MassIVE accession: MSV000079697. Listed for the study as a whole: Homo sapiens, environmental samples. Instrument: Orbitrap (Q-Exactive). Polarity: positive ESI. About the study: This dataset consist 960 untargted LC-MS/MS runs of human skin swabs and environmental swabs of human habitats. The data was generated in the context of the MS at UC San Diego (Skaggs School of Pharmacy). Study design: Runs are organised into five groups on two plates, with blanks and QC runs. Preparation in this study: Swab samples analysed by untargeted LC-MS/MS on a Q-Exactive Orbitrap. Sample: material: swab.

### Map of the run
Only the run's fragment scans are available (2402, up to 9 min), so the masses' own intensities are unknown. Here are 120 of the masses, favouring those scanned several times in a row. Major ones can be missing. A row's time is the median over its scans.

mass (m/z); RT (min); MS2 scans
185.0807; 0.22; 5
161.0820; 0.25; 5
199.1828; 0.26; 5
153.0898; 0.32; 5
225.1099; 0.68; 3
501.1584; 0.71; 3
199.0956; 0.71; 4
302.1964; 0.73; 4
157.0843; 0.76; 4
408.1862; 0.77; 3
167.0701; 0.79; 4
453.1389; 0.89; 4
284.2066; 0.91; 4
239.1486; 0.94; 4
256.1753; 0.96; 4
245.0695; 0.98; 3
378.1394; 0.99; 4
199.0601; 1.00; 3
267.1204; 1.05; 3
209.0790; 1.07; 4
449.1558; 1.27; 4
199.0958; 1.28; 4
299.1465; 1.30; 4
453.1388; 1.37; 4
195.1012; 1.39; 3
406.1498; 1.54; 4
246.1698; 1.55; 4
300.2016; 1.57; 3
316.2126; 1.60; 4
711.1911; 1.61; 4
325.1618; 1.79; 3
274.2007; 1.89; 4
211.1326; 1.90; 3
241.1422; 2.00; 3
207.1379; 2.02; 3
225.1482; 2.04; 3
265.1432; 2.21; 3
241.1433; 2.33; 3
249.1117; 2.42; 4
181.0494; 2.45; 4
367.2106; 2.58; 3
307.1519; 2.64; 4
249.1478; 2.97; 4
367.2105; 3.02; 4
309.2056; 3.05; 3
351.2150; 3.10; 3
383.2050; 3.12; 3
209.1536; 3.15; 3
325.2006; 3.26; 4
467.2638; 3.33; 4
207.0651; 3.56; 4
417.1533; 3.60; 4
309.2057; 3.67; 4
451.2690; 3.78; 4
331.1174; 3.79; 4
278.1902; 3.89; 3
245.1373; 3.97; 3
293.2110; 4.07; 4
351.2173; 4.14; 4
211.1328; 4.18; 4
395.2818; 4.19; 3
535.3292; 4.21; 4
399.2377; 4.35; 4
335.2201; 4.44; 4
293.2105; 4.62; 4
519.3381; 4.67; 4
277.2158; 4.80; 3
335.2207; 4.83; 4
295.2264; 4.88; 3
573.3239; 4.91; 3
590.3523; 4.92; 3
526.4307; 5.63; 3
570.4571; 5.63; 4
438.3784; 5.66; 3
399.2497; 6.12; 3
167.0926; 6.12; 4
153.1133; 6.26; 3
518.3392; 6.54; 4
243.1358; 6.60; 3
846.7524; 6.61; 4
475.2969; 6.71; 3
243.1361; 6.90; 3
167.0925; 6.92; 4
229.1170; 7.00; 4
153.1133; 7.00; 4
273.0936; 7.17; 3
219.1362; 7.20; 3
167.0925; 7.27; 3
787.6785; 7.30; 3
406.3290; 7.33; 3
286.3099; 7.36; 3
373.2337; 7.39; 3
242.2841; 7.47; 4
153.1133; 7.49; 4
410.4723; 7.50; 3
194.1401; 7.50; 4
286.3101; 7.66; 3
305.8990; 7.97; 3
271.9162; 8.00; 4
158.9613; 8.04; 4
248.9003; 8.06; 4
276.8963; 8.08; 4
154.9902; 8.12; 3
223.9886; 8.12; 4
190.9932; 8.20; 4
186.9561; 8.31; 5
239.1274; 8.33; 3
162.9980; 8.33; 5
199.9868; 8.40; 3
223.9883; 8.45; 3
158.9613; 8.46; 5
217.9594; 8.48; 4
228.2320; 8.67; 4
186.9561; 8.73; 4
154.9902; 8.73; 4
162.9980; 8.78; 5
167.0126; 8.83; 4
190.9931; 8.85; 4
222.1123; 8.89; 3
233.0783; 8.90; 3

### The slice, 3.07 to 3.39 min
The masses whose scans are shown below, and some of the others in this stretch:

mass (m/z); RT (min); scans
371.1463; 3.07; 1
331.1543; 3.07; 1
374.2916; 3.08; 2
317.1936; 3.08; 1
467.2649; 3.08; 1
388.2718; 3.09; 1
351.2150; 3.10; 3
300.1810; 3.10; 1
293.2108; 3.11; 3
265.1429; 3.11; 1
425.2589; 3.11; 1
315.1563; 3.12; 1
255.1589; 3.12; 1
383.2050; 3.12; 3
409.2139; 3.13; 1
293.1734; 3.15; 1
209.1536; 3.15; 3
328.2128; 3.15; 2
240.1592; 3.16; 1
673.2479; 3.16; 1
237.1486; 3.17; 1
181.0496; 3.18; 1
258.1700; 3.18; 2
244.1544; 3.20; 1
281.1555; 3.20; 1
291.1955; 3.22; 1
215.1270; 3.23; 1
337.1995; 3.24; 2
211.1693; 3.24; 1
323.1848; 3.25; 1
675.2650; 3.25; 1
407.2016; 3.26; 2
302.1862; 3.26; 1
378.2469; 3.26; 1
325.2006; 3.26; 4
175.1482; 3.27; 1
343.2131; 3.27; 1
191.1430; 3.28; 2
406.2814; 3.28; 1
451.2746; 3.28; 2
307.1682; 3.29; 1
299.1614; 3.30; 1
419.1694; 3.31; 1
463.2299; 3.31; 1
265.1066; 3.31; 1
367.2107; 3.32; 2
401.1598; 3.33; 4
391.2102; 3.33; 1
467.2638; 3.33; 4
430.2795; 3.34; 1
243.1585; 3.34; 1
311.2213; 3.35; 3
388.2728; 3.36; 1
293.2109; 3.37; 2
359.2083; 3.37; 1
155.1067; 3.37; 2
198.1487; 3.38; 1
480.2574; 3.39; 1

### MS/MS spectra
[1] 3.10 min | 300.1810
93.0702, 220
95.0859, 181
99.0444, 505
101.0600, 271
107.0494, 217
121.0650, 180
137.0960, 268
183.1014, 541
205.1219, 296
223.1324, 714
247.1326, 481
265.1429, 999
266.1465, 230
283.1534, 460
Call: Ion C15H26NO5+, likely [M+NH4]+ of C15H22O5; structure open. (p = 0.98).
Annotated peaks: 283.1534 C15H23O5+ | 265.1429 C15H21O4+ | 247.1326 C15H19O3+ | 223.1324 C13H19O3+ | 205.1219 C13H17O2+ | 183.1014 C10H15O3+ | 137.0960 C9H13O+ | 121.0650 C8H9O+ | 107.0494 C7H7O+ | 101.0600 C5H9O2+ | 99.0444 C5H7O2+ | 95.0859 C7H11+ | 93.0702 C7H9+

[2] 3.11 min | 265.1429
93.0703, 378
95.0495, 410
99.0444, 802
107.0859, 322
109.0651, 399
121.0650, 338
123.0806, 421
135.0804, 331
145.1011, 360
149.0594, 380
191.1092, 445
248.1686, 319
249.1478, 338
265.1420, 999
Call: Comes out with scan 1, and together they fit one molecule, C15H22O5, as [M+NH4]+ there and [M+H-H2O]+ here. The ion is then C15H21O4+.
Annotated peaks: 265.1420 precursor | 149.0594 C9H9O2+ | 145.1011 C11H13+ | 121.0650 C8H9O+ | 109.0651 C7H9O+ | 107.0859 C8H11+ | 99.0444 C5H7O2+ | 95.0495 C6H7O+ | 93.0703 C7H9+

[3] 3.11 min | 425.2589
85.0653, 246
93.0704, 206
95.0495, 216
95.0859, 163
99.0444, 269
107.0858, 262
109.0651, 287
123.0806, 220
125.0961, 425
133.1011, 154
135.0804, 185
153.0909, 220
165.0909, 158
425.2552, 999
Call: Low-mass fragments fit 109.0651 C7H9O+, 107.0858 C8H11+, 99.0444 C5H7O2+, 95.0859 C7H11+, 95.0495 C6H7O+, 93.0704 C7H9+.

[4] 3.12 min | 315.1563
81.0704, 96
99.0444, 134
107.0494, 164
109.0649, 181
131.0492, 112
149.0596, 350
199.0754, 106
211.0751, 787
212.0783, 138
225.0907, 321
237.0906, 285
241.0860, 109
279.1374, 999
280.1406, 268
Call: Composition C17H24NaO4+; not identified further. Another ion of the same compound would help confirm this.

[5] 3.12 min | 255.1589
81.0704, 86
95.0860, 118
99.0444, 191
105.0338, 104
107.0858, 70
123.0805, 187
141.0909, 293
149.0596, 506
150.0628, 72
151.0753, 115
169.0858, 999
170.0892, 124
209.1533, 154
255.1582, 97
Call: Composition C14H23O4+; not identified further. (p = 0.99).
Annotated peaks: 255.1582 precursor | 209.1533 C13H21O2+ | 169.0858 C9H13O3+ | 151.0753 C9H11O2+ | 141.0909 C8H13O2+ | 107.0858 C8H11+ | 105.0338 C7H5O+ | 99.0444 C5H7O2+ | 95.0860 C7H11+ | 81.0704 C6H9+

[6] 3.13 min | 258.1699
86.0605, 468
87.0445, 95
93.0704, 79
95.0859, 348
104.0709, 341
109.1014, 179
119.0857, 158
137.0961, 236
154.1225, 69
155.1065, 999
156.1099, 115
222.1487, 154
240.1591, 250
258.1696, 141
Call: Ion C13H24NO4+, likely [M+H]+ of C13H23NO4; structure open. (p = 0.89).
Annotated peaks: 258.1696 precursor | 240.1591 C13H22NO3+ | 222.1487 C13H20NO2+ | 155.1065 C9H15O2+ | 154.1225 C9H16NO+ | 137.0961 C9H13O+ | 119.0857 C9H11+ | 109.1014 C8H13+ | 104.0709 C4H10NO2+ | 95.0859 C7H11+ | 93.0704 C7H9+ | 87.0445 C4H7O2+ | 86.0605 C4H8NO+

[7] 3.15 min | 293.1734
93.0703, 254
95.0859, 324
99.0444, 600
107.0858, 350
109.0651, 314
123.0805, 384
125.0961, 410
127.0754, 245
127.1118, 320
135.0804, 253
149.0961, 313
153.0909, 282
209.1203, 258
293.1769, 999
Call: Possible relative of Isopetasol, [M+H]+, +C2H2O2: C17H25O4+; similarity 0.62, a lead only. Low-mass fragments fit 127.1118 C8H15O+, 127.0754 C7H11O2+, 109.0651 C7H9O+, 107.0858 C8H11+, 99.0444 C5H7O2+, 95.0859 C7H11+, 93.0703 C7H9+.

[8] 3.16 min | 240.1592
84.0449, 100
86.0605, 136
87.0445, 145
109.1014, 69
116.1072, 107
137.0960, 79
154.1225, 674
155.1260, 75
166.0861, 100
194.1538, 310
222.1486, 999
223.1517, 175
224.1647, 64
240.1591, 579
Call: Composition C13H22NO3+; not identified further. (p = 1.00).
Annotated peaks: 240.1591 precursor | 222.1486 C13H20NO2+ | 194.1538 C12H20NO+ | 166.0861 C9H12NO2+ | 154.1225 C9H16NO+ | 137.0960 C9H13O+ | 116.1072 C6H14NO+ | 109.1014 C8H13+ | 87.0445 C4H7O2+ | 86.0605 C4H8NO+ | 84.0449 C4H6NO+

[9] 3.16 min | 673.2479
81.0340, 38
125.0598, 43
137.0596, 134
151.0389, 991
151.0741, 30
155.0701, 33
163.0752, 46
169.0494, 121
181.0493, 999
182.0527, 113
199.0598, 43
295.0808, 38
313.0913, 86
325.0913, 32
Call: Composition C34H41O14+; not identified further. (p = 0.97).
Annotated peaks: 313.0913 C14H17O8+ | 199.0598 C9H11O5+ | 181.0493 C9H9O4+ | 169.0494 C8H9O4+ | 163.0752 C10H11O2+ | 151.0389 C8H7O3+ | 137.0596 C8H9O2+ | 125.0598 C7H9O2+

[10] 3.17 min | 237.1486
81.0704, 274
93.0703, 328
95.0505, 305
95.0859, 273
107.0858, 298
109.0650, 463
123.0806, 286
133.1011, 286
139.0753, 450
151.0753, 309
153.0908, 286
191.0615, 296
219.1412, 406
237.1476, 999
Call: Composition C14H21O3+; not identified further. (p = 1.00).
Annotated peaks: 237.1476 precursor | 153.0908 C9H13O2+ | 151.0753 C9H11O2+ | 139.0753 C8H11O2+ | 109.0650 C7H9O+ | 107.0858 C8H11+ | 95.0859 C7H11+ | 93.0703 C7H9+ | 81.0704 C6H9+

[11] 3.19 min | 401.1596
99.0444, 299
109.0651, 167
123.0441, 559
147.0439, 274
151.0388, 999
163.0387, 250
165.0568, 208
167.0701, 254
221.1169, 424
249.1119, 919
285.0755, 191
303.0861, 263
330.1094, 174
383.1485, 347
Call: Composition C22H25O7+; not identified further. A better scan would help confirm this. (p = 0.93).
Annotated peaks: 383.1485 C22H23O6+ | 330.1094 C18H18O6+• | 303.0861 C16H15O6+ | 285.0755 C16H13O5+ | 249.1119 C14H17O4+ | 221.1169 C13H17O3+ | 167.0701 C9H11O3+ | 163.0387 C9H7O3+ | 151.0388 C8H7O3+ | 147.0439 C9H7O2+ | 123.0441 C7H7O2+ | 109.0651 C7H9O+ | 99.0444 C5H7O2+

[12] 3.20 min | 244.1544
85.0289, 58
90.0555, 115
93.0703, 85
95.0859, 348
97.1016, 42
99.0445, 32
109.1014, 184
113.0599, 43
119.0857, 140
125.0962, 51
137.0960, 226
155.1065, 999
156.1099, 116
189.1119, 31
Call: Composition C12H22NO4+; not identified further. (p = 1.00).
Annotated peaks: 155.1065 C9H15O2+ | 137.0960 C9H13O+ | 119.0857 C9H11+ | 113.0599 C6H9O2+ | 109.1014 C8H13+ | 97.1016 C7H13+ | 95.0859 C7H11+ | 93.0703 C7H9+ | 90.0555 C3H8NO2+ | 85.0289 C4H5O2+

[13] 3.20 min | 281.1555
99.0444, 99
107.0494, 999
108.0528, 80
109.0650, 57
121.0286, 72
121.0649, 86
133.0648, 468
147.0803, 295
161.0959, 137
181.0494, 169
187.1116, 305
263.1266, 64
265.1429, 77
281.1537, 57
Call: Low-mass fragments fit 121.0649 C8H9O+, 109.0650 C7H9O+, 107.0494 C7H7O+, 99.0444 C5H7O2+.

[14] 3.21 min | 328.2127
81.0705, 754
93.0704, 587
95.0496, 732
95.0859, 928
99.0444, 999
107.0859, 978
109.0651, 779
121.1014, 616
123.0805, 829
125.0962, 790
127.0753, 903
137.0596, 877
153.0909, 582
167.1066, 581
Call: Tentative composition C17H30NO5+. Another ion of the same compound would help confirm this. (p = 0.75).
Annotated peaks: 167.1066 C10H15O2+ | 153.0909 C9H13O2+ | 137.0596 C8H9O2+ | 127.0753 C7H11O2+ | 109.0651 C7H9O+ | 107.0859 C8H11+ | 99.0444 C5H7O2+ | 95.0859 C7H11+ | 95.0496 C6H7O+ | 93.0704 C7H9+ | 81.0705 C6H9+

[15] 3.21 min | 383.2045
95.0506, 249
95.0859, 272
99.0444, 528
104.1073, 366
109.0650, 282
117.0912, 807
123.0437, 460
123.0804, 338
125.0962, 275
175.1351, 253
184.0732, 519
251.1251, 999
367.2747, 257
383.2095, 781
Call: Low-mass fragments fit 123.0437 C7H7O2+, 117.0912 C6H13O2+, 109.0650 C7H9O+, 104.1073 C5H14NO+, 99.0444 C5H7O2+, 95.0859 C7H11+.

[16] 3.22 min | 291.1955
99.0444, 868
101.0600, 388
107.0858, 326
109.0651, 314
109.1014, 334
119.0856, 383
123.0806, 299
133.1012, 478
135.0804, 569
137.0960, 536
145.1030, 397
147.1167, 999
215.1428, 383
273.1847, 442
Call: Ion C18H27O3+, likely [M+H]+ of C18H26O3; structure open. (p = 0.79).
Annotated peaks: 273.1847 C18H25O2+ | 215.1428 C15H19O+ | 147.1167 C11H15+ | 137.0960 C9H13O+ | 119.0856 C9H11+ | 109.1014 C8H13+ | 109.0651 C7H9O+ | 107.0858 C8H11+ | 101.0600 C5H9O2+ | 99.0444 C5H7O2+

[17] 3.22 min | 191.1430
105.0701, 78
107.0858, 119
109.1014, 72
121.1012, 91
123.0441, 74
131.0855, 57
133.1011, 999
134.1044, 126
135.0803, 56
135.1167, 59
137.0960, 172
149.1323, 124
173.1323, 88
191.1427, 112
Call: Composition C13H19O+; not identified further. (p = 1.00).
Annotated peaks: 191.1427 precursor | 173.1323 C13H17+ | 149.1323 C11H17+ | 137.0960 C9H13O+ | 135.1167 C10H15+ | 131.0855 C10H11+ | 109.1014 C8H13+ | 107.0858 C8H11+ | 105.0701 C8H9+

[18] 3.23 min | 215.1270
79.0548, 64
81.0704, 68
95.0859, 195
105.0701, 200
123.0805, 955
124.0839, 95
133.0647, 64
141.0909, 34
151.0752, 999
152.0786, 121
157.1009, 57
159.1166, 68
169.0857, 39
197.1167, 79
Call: Ion C11H19O4+, likely [M+H]+ of C11H18O4; structure open. (p = 0.93).
Annotated peaks: 197.1167 C11H17O3+ | 151.0752 C9H11O2+ | 133.0647 C9H9O+ | 105.0701 C8H9+ | 95.0859 C7H11+ | 81.0704 C6H9+ | 79.0548 C6H7+

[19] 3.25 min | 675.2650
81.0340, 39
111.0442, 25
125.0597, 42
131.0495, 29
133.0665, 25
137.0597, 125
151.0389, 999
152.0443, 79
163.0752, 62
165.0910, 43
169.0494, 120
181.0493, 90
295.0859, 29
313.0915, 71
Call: Tentatively COc1cc(CC(CO)C(CO)Cc2ccc(OC3OC(COC(=O)c4ccc(O)c(OC)c4)C(O)C(O)C3O)c(OC)c2)ccc1O or a related isomer (C34H42O14, [M+H]+). (p = 0.52).
Annotated peaks: 313.0915 C14H17O8+ | 181.0493 C9H9O4+ | 169.0494 C8H9O4+ | 165.0910 C10H13O2+ | 163.0752 C10H11O2+ | 151.0389 C8H7O3+ | 137.0597 C8H9O2+ | 125.0597 C7H9O2+
Possible structures for C34H42O14 [M+H]+ (probability): 41% COc1cc(CC(CO)C(CO)Cc2ccc(OC3OC(COC(=O)c4ccc(O)c(OC)c4)C(O)C(O)C3O)c(OC)c2)ccc1O | 59% not listed

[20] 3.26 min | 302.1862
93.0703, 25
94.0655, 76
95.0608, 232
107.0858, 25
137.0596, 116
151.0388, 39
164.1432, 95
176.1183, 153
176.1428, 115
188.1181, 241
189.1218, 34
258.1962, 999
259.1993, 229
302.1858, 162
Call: Ion C17H24N3O2+; neutral C17H23N3O2, RDBE 8; structure open.
Annotated peaks: 302.1858 precursor | 258.1962 C16H24N3+ | 188.1181 C11H14N3+ | 176.1428 C12H18N+ | 176.1183 C10H14N3+ | 164.1432 C11H18N+ | 137.0596 C8H9O2+ | 95.0608 C5H7N2+ | 94.0655 C6H8N+

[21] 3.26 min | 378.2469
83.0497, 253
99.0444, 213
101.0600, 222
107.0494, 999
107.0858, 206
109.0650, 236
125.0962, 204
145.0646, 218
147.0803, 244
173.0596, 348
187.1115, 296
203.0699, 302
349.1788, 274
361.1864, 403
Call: Ion C18H36NO7+, likely [M+NH4]+ of C18H32O7; structure open. A better scan would help confirm this. (p = 0.74).
Annotated peaks: 203.0699 C12H11O3+ | 187.1115 C13H15O+ | 173.0596 C11H9O2+ | 147.0803 C10H11O+ | 145.0646 C10H9O+ | 109.0650 C7H9O+ | 107.0858 C8H11+ | 107.0494 C7H7O+ | 101.0600 C5H9O2+ | 99.0444 C5H7O2+ | 83.0497 C5H7O+

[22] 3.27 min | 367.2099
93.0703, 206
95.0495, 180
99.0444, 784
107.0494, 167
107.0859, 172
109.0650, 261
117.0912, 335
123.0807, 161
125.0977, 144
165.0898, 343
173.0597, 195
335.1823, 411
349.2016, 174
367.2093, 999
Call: Tentative composition C20H31O6+. A better scan would help confirm this. (p = 0.75).
Annotated peaks: 367.2093 precursor | 349.2016 C20H29O5+ | 173.0597 C11H9O2+ | 117.0912 C6H13O2+ | 109.0650 C7H9O+ | 107.0859 C8H11+ | 107.0494 C7H7O+ | 99.0444 C5H7O2+ | 95.0495 C6H7O+ | 93.0703 C7H9+

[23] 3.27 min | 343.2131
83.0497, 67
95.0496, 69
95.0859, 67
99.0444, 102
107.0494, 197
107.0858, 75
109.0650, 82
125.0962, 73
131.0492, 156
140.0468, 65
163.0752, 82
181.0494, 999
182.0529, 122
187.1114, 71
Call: Low-mass fragments fit 109.0650 C7H9O+, 107.0858 C8H11+, 107.0494 C7H7O+, 99.0444 C5H7O2+, 95.0859 C7H11+, 95.0496 C6H7O+, 83.0497 C5H7O+.

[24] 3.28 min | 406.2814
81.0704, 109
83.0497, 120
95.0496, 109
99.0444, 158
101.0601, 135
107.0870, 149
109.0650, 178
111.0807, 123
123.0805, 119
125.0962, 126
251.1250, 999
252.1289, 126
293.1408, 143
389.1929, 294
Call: Low-mass fragments fit 111.0807 C7H11O+, 109.0650 C7H9O+, 101.0601 C5H9O2+, 99.0444 C5H7O2+, 95.0496 C6H7O+, 81.0704 C6H9+.

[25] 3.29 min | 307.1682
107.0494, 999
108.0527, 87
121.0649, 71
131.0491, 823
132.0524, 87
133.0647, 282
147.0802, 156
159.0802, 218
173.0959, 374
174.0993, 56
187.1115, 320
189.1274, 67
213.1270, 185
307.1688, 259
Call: Composition C21H23O2+; not identified further. (p = 0.98).
Annotated peaks: 307.1688 precursor | 213.1270 C15H17O+ | 189.1274 C13H17O+ | 187.1115 C13H15O+ | 173.0959 C12H13O+ | 159.0802 C11H11O+ | 147.0802 C10H11O+ | 133.0647 C9H9O+ | 131.0491 C9H7O+ | 121.0649 C8H9O+ | 107.0494 C7H7O+

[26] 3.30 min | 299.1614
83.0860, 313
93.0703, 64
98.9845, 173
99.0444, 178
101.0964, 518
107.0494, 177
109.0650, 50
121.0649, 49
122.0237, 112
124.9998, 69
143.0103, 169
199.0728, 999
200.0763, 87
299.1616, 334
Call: Tentatively Bis(2-butoxyethyl) hydrogen phosphate, CCCCOCCOP(=O)(O)OCCOCCCC (C12H27O6P, [M+H]+). (p = 0.59).
Annotated peaks: 299.1616 precursor | 199.0728 C6H16O5P+ | 143.0103 C2H8O5P+ | 124.9998 C2H6O4P+ | 121.0649 C8H9O+ | 109.0650 C7H9O+ | 107.0494 C7H7O+ | 101.0964 C6H13O+ | 99.0444 C5H7O2+ | 98.9845 H4O4P+ | 93.0703 C7H9+ | 83.0860 C6H11+
Possible structures for C12H27O6P [M+H]+ (probability): 59% Bis(2-butoxyethyl) hydrogen phosphate, CCCCOCCOP(=O)(O)OCCOCCCC | 41% not listed

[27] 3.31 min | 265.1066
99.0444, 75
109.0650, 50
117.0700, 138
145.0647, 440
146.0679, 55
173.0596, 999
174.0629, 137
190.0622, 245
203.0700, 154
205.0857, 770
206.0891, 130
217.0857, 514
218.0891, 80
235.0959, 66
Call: Composition C14H17O5+; not identified further. (p = 1.00).
Annotated peaks: 235.0959 C13H15O4+ | 217.0857 C13H13O3+ | 205.0857 C12H13O3+ | 203.0700 C12H11O3+ | 190.0622 C11H10O3+• | 173.0596 C11H9O2+ | 145.0647 C10H9O+ | 117.0700 C9H9+ | 109.0650 C7H9O+ | 99.0444 C5H7O2+

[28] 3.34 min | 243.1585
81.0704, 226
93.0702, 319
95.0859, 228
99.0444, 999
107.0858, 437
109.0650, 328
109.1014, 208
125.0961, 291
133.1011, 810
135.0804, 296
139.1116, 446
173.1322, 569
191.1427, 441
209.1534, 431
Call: Ion C13H23O4+, likely [M+H]+ of C13H22O4; structure open. (p = 0.92).
Annotated peaks: 139.1116 C9H15O+ | 109.1014 C8H13+ | 109.0650 C7H9O+ | 107.0858 C8H11+ | 99.0444 C5H7O2+ | 95.0859 C7H11+ | 93.0702 C7H9+ | 81.0704 C6H9+

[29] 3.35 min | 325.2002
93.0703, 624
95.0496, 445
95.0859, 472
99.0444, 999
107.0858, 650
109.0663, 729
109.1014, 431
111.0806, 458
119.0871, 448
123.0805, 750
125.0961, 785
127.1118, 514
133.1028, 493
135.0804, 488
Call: Composition C18H29O5+; not identified further. (p = 0.92).
Annotated peaks: 127.1118 C8H15O+ | 111.0806 C7H11O+ | 109.1014 C8H13+ | 107.0858 C8H11+ | 99.0444 C5H7O2+ | 95.0859 C7H11+ | 95.0496 C6H7O+ | 93.0703 C7H9+

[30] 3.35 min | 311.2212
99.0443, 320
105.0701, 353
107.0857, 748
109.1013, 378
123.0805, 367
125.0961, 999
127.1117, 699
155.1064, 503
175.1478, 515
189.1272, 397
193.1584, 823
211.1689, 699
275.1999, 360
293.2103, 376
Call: Composition C18H31O4+; not identified further. (p = 1.00).
Annotated peaks: 293.2103 C18H29O3+ | 275.1999 C18H27O2+ | 211.1689 C13H23O2+ | 193.1584 C13H21O+ | 175.1478 C13H19+ | 155.1064 C9H15O2+ | 127.1117 C8H15O+ | 109.1013 C8H13+ | 107.0857 C8H11+ | 105.0701 C8H9+ | 99.0443 C5H7O2+

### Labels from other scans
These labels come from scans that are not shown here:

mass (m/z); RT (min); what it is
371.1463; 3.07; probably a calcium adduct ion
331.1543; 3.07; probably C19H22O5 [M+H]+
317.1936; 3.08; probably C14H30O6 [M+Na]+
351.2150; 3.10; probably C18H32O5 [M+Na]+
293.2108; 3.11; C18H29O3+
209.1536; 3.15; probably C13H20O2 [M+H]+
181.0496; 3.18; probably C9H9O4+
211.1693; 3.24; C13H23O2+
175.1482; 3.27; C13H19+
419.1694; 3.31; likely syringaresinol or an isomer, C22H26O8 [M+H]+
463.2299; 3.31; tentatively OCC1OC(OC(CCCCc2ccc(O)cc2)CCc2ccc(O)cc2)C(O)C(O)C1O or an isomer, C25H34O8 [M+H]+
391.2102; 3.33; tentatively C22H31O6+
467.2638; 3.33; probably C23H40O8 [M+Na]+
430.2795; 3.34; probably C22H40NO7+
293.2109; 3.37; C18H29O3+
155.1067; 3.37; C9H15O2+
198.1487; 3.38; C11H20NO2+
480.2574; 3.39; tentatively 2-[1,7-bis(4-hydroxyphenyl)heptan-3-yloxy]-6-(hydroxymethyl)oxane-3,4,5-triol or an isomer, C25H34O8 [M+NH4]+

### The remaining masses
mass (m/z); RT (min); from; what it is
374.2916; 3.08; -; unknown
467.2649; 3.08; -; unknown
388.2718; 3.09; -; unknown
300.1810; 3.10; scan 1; probably C15H22O5 [M+NH4]+
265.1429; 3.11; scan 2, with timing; probably [M+H-H2O]+ of the molecule that gives 300.1810 (C15H22O5)
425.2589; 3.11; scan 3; unknown
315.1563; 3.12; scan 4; probably C17H24NaO4+
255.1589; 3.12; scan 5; C14H23O4+
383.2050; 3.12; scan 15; unknown
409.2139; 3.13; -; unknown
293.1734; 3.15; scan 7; unknown
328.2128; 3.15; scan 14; tentatively C17H30NO5+
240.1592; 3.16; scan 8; C13H22NO3+
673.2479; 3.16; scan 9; C34H41O14+
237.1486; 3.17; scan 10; C14H21O3+
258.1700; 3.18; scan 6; probably C13H23NO4 [M+H]+
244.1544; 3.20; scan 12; C12H22NO4+
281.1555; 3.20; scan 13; unknown
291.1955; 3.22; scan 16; probably C18H26O3 [M+H]+
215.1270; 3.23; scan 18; probably C11H18O4 [M+H]+
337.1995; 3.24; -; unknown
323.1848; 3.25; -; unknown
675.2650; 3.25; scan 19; tentatively COc1cc(CC(CO)C(CO)Cc2ccc(OC3OC(COC(=O)c4ccc(O)c(OC)c4)C(O)C(O)C3O)c(OC)c2)ccc1O or an isomer, C34H42O14 [M+H]+
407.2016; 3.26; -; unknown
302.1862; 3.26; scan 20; C17H24N3O2+
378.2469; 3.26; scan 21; probably C18H32O7 [M+NH4]+
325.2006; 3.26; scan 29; C18H29O5+
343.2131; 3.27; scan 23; unknown
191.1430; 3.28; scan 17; C13H19O+
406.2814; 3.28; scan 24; unknown
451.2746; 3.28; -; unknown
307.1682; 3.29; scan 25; C21H23O2+
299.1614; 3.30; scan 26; tentatively Bis(2-butoxyethyl) hydrogen phosphate, C12H27O6P [M+H]+, usually a lab contaminant
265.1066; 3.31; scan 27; C14H17O5+
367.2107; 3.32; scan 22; tentatively C20H31O6+
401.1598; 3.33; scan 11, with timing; probably [M+H-H2O]+ of the molecule that gives 419.1694 (likely syringaresinol or an isomer)
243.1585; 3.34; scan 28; probably C13H22O4 [M+H]+
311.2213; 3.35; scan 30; C18H31O4+
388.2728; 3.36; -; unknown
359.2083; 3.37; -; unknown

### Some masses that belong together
- At 3.10 min, 2 masses probably come from one molecule, C15H22O5: 300.1810 [M+NH4]+ and 265.1429 [M+H-H2O]+.
- At 3.31 min, 2 masses probably come from one molecule, likely syringaresinol or an isomer (C22H26O8): 419.1694 [M+H]+ and 401.1598 [M+H-H2O]+.